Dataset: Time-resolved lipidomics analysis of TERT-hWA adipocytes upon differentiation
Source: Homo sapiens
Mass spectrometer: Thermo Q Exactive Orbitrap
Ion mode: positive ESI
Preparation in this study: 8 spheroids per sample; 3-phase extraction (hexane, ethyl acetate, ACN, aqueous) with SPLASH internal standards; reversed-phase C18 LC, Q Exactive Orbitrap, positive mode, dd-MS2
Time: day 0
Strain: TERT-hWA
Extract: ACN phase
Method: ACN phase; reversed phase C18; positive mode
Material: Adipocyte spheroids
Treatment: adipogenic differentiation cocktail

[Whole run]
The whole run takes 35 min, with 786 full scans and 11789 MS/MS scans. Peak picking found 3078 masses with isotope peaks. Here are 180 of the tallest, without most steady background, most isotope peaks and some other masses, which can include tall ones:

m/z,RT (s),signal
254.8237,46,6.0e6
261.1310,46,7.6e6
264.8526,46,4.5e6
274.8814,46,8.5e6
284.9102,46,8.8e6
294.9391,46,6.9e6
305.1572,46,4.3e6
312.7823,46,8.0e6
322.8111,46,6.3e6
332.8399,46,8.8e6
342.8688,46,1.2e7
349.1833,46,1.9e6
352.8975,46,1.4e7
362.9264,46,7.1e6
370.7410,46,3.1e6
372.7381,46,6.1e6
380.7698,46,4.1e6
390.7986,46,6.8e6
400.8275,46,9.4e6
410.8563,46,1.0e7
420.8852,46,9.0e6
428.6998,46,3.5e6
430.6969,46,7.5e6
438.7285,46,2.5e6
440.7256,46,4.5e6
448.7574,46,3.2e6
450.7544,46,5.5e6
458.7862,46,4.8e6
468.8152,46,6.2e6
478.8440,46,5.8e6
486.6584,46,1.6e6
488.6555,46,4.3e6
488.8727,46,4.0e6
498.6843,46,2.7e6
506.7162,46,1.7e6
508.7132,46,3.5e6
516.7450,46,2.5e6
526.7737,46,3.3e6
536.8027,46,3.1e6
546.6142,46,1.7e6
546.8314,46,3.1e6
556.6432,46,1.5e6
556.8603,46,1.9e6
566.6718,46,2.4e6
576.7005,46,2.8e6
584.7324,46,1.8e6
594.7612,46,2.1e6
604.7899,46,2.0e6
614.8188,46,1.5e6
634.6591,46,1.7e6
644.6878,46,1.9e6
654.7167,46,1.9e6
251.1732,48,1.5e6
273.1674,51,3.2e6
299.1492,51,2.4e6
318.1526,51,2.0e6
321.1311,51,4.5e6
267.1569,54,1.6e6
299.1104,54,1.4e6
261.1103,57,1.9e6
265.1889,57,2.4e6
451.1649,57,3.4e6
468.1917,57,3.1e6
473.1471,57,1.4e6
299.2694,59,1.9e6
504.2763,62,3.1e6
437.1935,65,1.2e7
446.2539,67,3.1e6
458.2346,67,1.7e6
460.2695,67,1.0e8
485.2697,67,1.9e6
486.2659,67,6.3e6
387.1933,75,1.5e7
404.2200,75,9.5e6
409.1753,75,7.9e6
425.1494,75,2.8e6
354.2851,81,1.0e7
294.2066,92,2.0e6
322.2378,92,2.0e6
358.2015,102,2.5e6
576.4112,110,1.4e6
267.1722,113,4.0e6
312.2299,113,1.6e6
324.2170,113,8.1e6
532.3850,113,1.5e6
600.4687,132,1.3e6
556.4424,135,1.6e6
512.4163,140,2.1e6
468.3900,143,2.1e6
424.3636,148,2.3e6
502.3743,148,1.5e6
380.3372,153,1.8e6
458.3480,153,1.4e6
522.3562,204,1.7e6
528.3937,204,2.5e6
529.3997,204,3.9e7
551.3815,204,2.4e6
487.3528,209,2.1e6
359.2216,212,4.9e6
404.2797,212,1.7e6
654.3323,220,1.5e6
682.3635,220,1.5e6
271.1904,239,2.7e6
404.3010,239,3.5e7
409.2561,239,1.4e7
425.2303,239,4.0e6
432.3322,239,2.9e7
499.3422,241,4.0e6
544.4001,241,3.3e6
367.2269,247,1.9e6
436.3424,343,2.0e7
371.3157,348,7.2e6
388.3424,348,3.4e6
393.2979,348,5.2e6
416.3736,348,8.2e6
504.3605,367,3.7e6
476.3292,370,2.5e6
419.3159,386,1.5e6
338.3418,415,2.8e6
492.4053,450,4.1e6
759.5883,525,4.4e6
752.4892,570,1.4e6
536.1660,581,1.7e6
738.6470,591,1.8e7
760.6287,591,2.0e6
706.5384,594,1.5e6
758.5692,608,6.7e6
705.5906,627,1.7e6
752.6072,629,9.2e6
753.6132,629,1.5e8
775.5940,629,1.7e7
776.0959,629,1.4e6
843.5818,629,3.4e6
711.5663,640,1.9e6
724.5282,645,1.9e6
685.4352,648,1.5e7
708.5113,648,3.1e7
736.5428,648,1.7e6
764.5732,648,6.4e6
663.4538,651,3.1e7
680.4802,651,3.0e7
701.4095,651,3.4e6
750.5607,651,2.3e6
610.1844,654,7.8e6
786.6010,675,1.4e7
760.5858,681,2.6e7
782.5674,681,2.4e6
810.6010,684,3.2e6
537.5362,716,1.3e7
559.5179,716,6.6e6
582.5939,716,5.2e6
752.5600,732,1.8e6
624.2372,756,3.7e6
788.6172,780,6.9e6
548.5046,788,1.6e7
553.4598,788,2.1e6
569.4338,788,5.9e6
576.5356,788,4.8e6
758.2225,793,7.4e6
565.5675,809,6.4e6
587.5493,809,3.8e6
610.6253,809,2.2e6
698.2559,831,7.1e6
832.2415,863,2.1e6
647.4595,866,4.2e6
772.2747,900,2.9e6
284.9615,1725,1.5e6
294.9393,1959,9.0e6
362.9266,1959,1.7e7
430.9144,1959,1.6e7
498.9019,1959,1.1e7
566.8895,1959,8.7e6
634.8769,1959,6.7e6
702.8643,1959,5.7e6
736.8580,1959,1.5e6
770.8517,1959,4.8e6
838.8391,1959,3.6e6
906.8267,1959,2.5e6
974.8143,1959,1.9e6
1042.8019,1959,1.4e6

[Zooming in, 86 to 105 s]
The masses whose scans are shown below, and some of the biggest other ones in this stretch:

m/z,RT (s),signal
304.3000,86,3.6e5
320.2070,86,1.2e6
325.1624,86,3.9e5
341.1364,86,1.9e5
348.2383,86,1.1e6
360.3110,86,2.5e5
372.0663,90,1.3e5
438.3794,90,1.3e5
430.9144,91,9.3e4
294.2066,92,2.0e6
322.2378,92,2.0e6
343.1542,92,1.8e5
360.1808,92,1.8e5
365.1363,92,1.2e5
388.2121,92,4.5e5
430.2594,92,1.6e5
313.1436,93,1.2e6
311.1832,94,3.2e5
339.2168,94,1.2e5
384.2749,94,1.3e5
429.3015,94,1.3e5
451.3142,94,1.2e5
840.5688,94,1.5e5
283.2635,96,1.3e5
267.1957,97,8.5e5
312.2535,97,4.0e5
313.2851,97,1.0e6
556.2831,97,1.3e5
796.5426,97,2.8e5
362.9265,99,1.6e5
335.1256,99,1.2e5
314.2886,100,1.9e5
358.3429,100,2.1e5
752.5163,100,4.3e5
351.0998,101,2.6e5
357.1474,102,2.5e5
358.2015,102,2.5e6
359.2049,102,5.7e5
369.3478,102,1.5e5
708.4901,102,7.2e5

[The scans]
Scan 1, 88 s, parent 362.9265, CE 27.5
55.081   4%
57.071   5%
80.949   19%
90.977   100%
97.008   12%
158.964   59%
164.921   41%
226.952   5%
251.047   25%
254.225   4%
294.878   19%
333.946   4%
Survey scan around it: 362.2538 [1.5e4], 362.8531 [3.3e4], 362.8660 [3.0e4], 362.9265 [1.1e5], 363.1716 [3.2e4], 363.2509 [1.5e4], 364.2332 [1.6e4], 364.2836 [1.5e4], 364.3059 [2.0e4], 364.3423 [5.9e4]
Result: Reads as salt cluster ion. Estimated probability 0.80. The spectrum may be mixed.

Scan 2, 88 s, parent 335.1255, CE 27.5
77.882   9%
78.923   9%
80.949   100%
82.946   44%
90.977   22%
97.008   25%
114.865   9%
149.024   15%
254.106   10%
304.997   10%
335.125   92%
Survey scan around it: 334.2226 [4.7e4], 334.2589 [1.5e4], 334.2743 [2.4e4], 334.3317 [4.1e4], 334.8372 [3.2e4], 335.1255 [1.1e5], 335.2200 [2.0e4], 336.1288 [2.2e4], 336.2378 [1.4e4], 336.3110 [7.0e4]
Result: Composition C19H20NaO4+; not identified further. This ion alone may not settle the call. Much of the strong signal is not assigned to this ion.

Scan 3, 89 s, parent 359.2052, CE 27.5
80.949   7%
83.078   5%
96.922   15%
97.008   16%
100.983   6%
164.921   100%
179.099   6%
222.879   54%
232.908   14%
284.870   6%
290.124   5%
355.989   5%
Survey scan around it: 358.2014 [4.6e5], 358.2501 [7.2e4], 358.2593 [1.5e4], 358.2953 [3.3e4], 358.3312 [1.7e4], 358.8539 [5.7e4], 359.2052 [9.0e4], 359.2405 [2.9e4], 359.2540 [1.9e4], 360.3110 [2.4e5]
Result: Ion formula probably C21H28NO4+. The selected precursor is its M+1 isotope peak. The spectrum may be mixed.

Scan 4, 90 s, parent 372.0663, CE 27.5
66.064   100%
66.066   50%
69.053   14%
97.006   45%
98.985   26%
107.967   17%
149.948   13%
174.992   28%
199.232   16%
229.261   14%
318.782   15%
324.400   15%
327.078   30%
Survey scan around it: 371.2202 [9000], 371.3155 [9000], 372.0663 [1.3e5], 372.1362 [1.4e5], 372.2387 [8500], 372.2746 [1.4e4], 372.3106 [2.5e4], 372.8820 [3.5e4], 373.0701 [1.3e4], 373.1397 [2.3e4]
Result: Reads as inorganic or metal-containing ion. A better scan would help confirm this. Estimated probability 0.78. The spectrum may be mixed.

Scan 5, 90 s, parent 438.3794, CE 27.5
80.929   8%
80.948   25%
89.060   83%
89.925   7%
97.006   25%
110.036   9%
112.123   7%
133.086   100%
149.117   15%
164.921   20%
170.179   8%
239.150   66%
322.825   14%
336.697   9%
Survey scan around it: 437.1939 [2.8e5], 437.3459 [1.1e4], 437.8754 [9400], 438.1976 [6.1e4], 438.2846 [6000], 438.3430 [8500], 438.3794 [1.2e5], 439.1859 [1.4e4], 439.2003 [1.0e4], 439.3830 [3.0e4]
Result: Ion C23H52NO6+, likely [M+NH4]+ of C23H48O6; structure open. Estimated probability 0.85. Class: Organooxygen compounds.
Peaks: 149.117 C7H17O3+; 239.150 C10H23O6+

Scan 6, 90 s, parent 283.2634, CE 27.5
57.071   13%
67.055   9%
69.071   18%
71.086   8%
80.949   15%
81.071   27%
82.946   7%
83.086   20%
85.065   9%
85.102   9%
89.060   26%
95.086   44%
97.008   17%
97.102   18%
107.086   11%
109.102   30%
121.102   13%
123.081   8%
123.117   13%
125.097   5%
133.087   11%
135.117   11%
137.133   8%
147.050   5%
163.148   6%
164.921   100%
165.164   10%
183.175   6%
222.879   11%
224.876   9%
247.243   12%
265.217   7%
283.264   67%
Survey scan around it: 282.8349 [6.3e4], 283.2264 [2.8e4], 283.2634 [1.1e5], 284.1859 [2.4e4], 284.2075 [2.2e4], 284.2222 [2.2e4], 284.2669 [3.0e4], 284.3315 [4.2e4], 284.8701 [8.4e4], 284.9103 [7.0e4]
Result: Ion C18H35O2+, likely [M+H]+ of C18H34O2; structure open. Estimated probability 0.90. The spectrum may be mixed.
Peaks: 57.071 C4H9+; 67.055 C5H7+; 69.071 C5H9+; 71.086 C5H11+; 81.071 C6H9+; 83.086 C6H11+; 85.065 C5H9O+; 85.102 C6H13+; 95.086 C7H11+; 97.102 C7H13+; 107.086 C8H11+; 109.102 C8H13+; 121.102 C9H13+; 123.081 C8H11O+; 123.117 C9H15+; 125.097 C8H13O+; 135.117 C10H15+; 137.133 C10H17+; 165.164 C12H21+; 183.175 C12H23O+; 247.243 C18H31+ (2 H2O lost); 283.264 precursor

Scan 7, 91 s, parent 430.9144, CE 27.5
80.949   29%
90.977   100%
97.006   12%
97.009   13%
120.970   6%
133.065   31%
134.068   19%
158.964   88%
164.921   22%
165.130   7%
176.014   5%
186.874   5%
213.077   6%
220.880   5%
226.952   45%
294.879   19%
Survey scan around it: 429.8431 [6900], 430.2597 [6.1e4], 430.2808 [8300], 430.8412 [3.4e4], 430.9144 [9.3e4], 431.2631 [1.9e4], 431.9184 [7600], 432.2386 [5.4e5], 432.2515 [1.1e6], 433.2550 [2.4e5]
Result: Reads as salt cluster ion. Estimated probability 0.84.

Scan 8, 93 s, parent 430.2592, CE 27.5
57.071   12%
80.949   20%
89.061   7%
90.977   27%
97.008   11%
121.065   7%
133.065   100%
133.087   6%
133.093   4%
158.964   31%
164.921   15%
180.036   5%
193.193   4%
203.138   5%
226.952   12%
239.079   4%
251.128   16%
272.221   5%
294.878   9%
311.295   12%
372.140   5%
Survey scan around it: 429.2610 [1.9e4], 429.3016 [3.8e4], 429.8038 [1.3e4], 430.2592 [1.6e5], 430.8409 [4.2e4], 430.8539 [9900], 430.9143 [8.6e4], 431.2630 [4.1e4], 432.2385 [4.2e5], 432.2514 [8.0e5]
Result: Small ions: 133.087 C6H13O3+, 121.065 C8H9O+.

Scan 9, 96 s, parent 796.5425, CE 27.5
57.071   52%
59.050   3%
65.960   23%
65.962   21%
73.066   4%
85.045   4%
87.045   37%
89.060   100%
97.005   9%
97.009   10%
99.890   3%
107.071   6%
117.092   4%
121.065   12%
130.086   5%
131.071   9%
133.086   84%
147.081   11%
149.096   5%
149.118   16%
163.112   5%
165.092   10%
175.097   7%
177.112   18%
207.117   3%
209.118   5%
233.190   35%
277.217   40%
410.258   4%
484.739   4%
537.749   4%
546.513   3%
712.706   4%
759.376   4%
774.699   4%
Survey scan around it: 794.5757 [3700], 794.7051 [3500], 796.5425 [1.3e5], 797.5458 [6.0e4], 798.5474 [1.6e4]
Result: Ion C40H78NO14+, likely [M+NH4]+ of C40H74O14; structure open. Estimated probability 0.95. Class: Benzene and substituted derivatives.
Peaks: 57.071 C4H9+; 73.066 C4H9O+; 87.045 C4H7O2+; 89.060 C4H9O2+; 107.071 C4H11O3+; 121.065 C8H9O+; 131.071 C6H11O3+; 133.086 C6H13O3+; 147.081 C10H11O+; 149.096 C10H13O+; 149.118 C7H17O3+; 163.112 C11H15O+; 165.092 C10H13O2+; 175.097 C8H15O4+; 177.112 C8H17O4+; 209.118 C12H17O3+; 233.190 C16H25O+; 277.217 C18H29O2+
Candidates for C40H74O14 [M+NH4]+, with the chance of each: 0.48 Triton X-100.13, CC(C)(C)CC(C)(C)c1ccc(OCCOCCOCCOCCOCCOCCOCCOCCOCCOCCOCCOCCOCCO)cc1; 0.15 CCCCCCCCc1ccc(OCCOCCOCCOCCOCCOCCOCCOCCOCCOCCOCCOCCOCCO)cc1; 0.37 something else

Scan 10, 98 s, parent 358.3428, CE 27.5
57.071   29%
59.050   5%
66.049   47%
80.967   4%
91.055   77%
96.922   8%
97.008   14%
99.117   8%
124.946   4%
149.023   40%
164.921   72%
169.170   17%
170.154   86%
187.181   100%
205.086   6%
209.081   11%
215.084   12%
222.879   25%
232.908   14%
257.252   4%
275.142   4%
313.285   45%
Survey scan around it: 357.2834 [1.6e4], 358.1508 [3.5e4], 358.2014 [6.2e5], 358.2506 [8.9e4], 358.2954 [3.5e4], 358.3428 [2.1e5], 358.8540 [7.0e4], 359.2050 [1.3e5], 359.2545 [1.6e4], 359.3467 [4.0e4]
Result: Formula candidates: C20H44N3O2+, score 0.25. Precursor loses C2H7N to 313.285. Small ions: 170.154 C10H20NO+, 169.170 C10H21N2+, 99.117 C7H15+, 91.055 C7H7+. The spectrum may be mixed.

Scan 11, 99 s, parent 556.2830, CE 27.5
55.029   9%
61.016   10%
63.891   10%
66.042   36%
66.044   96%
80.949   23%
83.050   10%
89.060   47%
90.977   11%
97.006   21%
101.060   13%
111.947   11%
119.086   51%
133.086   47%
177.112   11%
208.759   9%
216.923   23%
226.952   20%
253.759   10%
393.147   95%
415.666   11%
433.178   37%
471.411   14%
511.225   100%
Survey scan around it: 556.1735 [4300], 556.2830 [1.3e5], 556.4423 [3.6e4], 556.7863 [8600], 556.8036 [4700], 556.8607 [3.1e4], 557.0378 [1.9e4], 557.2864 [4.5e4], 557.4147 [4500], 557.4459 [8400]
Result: Precursor loses C2H7N to 511.225. Small ions: 133.086 C6H13O3+, 119.086 C9H11+, 101.060 C5H9O2+, 89.060 C4H9O2+.

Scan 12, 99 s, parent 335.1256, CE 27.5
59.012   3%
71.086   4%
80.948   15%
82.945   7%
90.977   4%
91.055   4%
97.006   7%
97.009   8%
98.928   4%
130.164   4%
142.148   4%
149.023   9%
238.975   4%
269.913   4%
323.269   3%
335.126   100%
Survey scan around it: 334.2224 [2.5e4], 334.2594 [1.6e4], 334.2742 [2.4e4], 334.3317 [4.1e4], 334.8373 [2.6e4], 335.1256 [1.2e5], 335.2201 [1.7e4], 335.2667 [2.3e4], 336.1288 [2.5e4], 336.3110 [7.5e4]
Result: Composition C19H20NaO4+; not identified further. This ion alone may not settle the call.

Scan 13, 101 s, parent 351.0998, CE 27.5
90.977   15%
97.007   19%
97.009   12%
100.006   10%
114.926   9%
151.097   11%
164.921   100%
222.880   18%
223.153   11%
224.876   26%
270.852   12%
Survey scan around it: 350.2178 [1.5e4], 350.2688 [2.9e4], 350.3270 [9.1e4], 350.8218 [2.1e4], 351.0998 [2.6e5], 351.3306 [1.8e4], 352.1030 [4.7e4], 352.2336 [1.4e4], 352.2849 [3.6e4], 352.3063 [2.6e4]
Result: Composition C19H20KO4+; not identified further. This ion alone may not settle the call. Much of the strong signal is not assigned to this ion.

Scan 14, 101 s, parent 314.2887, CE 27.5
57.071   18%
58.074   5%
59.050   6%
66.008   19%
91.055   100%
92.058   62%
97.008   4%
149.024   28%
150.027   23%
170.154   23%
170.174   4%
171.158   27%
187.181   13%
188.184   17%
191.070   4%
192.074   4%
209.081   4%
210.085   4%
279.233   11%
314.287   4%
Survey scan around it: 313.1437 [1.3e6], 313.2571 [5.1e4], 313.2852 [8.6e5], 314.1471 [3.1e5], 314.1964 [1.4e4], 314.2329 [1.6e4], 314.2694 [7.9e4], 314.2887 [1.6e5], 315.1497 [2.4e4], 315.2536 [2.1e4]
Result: Ion C18H37N2O2+, likely [M+H]+ of C18H36N2O2; structure open. The selected precursor is its M+1 isotope peak. Estimated probability 0.91. The spectrum may be mixed.

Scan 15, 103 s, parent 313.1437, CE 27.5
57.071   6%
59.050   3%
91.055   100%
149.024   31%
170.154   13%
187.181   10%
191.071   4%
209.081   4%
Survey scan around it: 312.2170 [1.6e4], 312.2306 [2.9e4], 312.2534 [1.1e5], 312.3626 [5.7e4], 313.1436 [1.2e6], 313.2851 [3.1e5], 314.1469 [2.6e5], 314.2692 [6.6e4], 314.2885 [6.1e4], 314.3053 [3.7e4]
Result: Likely Benzyl butyl phthalate, CCCCOC(=O)c1ccccc1C(=O)OCc1ccccc1 or a close isomer (C19H20O4, [M+H]+). Estimated probability 0.82. Class: Benzene and substituted derivatives.
Peaks: 57.071 C4H9+; 91.055 C7H7+; 149.024 C8H5O3+

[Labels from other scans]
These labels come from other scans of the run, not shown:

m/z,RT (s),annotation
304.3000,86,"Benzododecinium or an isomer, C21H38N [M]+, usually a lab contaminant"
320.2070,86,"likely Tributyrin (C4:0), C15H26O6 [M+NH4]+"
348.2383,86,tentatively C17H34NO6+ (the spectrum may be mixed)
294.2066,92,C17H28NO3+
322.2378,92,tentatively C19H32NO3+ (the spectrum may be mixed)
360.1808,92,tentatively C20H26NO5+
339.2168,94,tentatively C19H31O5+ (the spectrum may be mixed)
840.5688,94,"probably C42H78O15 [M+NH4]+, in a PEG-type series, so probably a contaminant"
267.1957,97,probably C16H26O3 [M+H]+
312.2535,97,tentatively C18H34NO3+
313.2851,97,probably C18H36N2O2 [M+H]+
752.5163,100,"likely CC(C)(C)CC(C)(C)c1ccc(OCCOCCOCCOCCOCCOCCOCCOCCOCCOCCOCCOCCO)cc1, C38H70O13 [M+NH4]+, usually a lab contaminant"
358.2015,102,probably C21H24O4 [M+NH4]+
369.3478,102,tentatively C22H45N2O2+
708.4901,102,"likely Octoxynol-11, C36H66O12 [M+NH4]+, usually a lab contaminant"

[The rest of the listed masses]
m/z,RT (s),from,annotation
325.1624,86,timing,probably [M+Na]+ of the molecule that gives 320.2070 (likely Tributyrin (C4:0))
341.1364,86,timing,probably [M+K]+ of the molecule that gives 320.2070 (likely Tributyrin (C4:0))
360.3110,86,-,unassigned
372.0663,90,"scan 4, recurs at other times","probably an inorganic or metal-containing ion (perhaps background, or a peak's tail)"
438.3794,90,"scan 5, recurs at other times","probably C23H48O6 [M+NH4]+ (perhaps background, or a peak's tail)"
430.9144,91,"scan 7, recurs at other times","probably a salt cluster ion (perhaps background, or a peak's tail)"
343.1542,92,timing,probably [M+H]+ of the molecule that gives 360.1808 (tentatively C20H22O5)
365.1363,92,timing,probably [M+Na]+ of the molecule that gives 360.1808 (tentatively C20H22O5)
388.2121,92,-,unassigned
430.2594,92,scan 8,unassigned
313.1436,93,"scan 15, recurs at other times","likely Benzyl butyl phthalate or an isomer, C19H20O4 [M+H]+, usually a lab contaminant (perhaps background, or a peak's tail)"
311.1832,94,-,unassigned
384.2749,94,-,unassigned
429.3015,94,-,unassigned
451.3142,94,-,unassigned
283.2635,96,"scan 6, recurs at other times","probably C18H34O2 [M+H]+ (the spectrum may be mixed) (perhaps background, or a peak's tail)"
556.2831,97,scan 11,unassigned
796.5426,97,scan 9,"probably C40H74O14 [M+NH4]+, in a PEG-type series, so probably a contaminant"
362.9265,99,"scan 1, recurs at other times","probably a salt cluster ion (perhaps background, or a peak's tail)"
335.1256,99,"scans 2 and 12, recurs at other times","probably C19H20NaO4+ (the spectrum may be mixed) (perhaps background, or a peak's tail)"
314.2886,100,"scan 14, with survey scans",probably an isotope peak of 313.2851
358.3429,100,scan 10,unassigned
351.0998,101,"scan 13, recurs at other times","probably C19H20KO4+ (the spectrum may be mixed) (perhaps background, or a peak's tail)"
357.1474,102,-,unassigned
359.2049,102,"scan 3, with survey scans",probably an isotope peak of 358.2015

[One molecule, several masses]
- At 86 s, 3 masses probably come from one molecule, likely Tributyrin (C4:0) (C15H26O6): 320.2070 [M+NH4]+, 325.1624 [M+Na]+ and 341.1364 [M+K]+.
- At 92 s, 3 masses probably come from one molecule, C20H22O5: 360.1808 [M+NH4]+, 343.1542 [M+H]+ and 365.1363 [M+Na]+.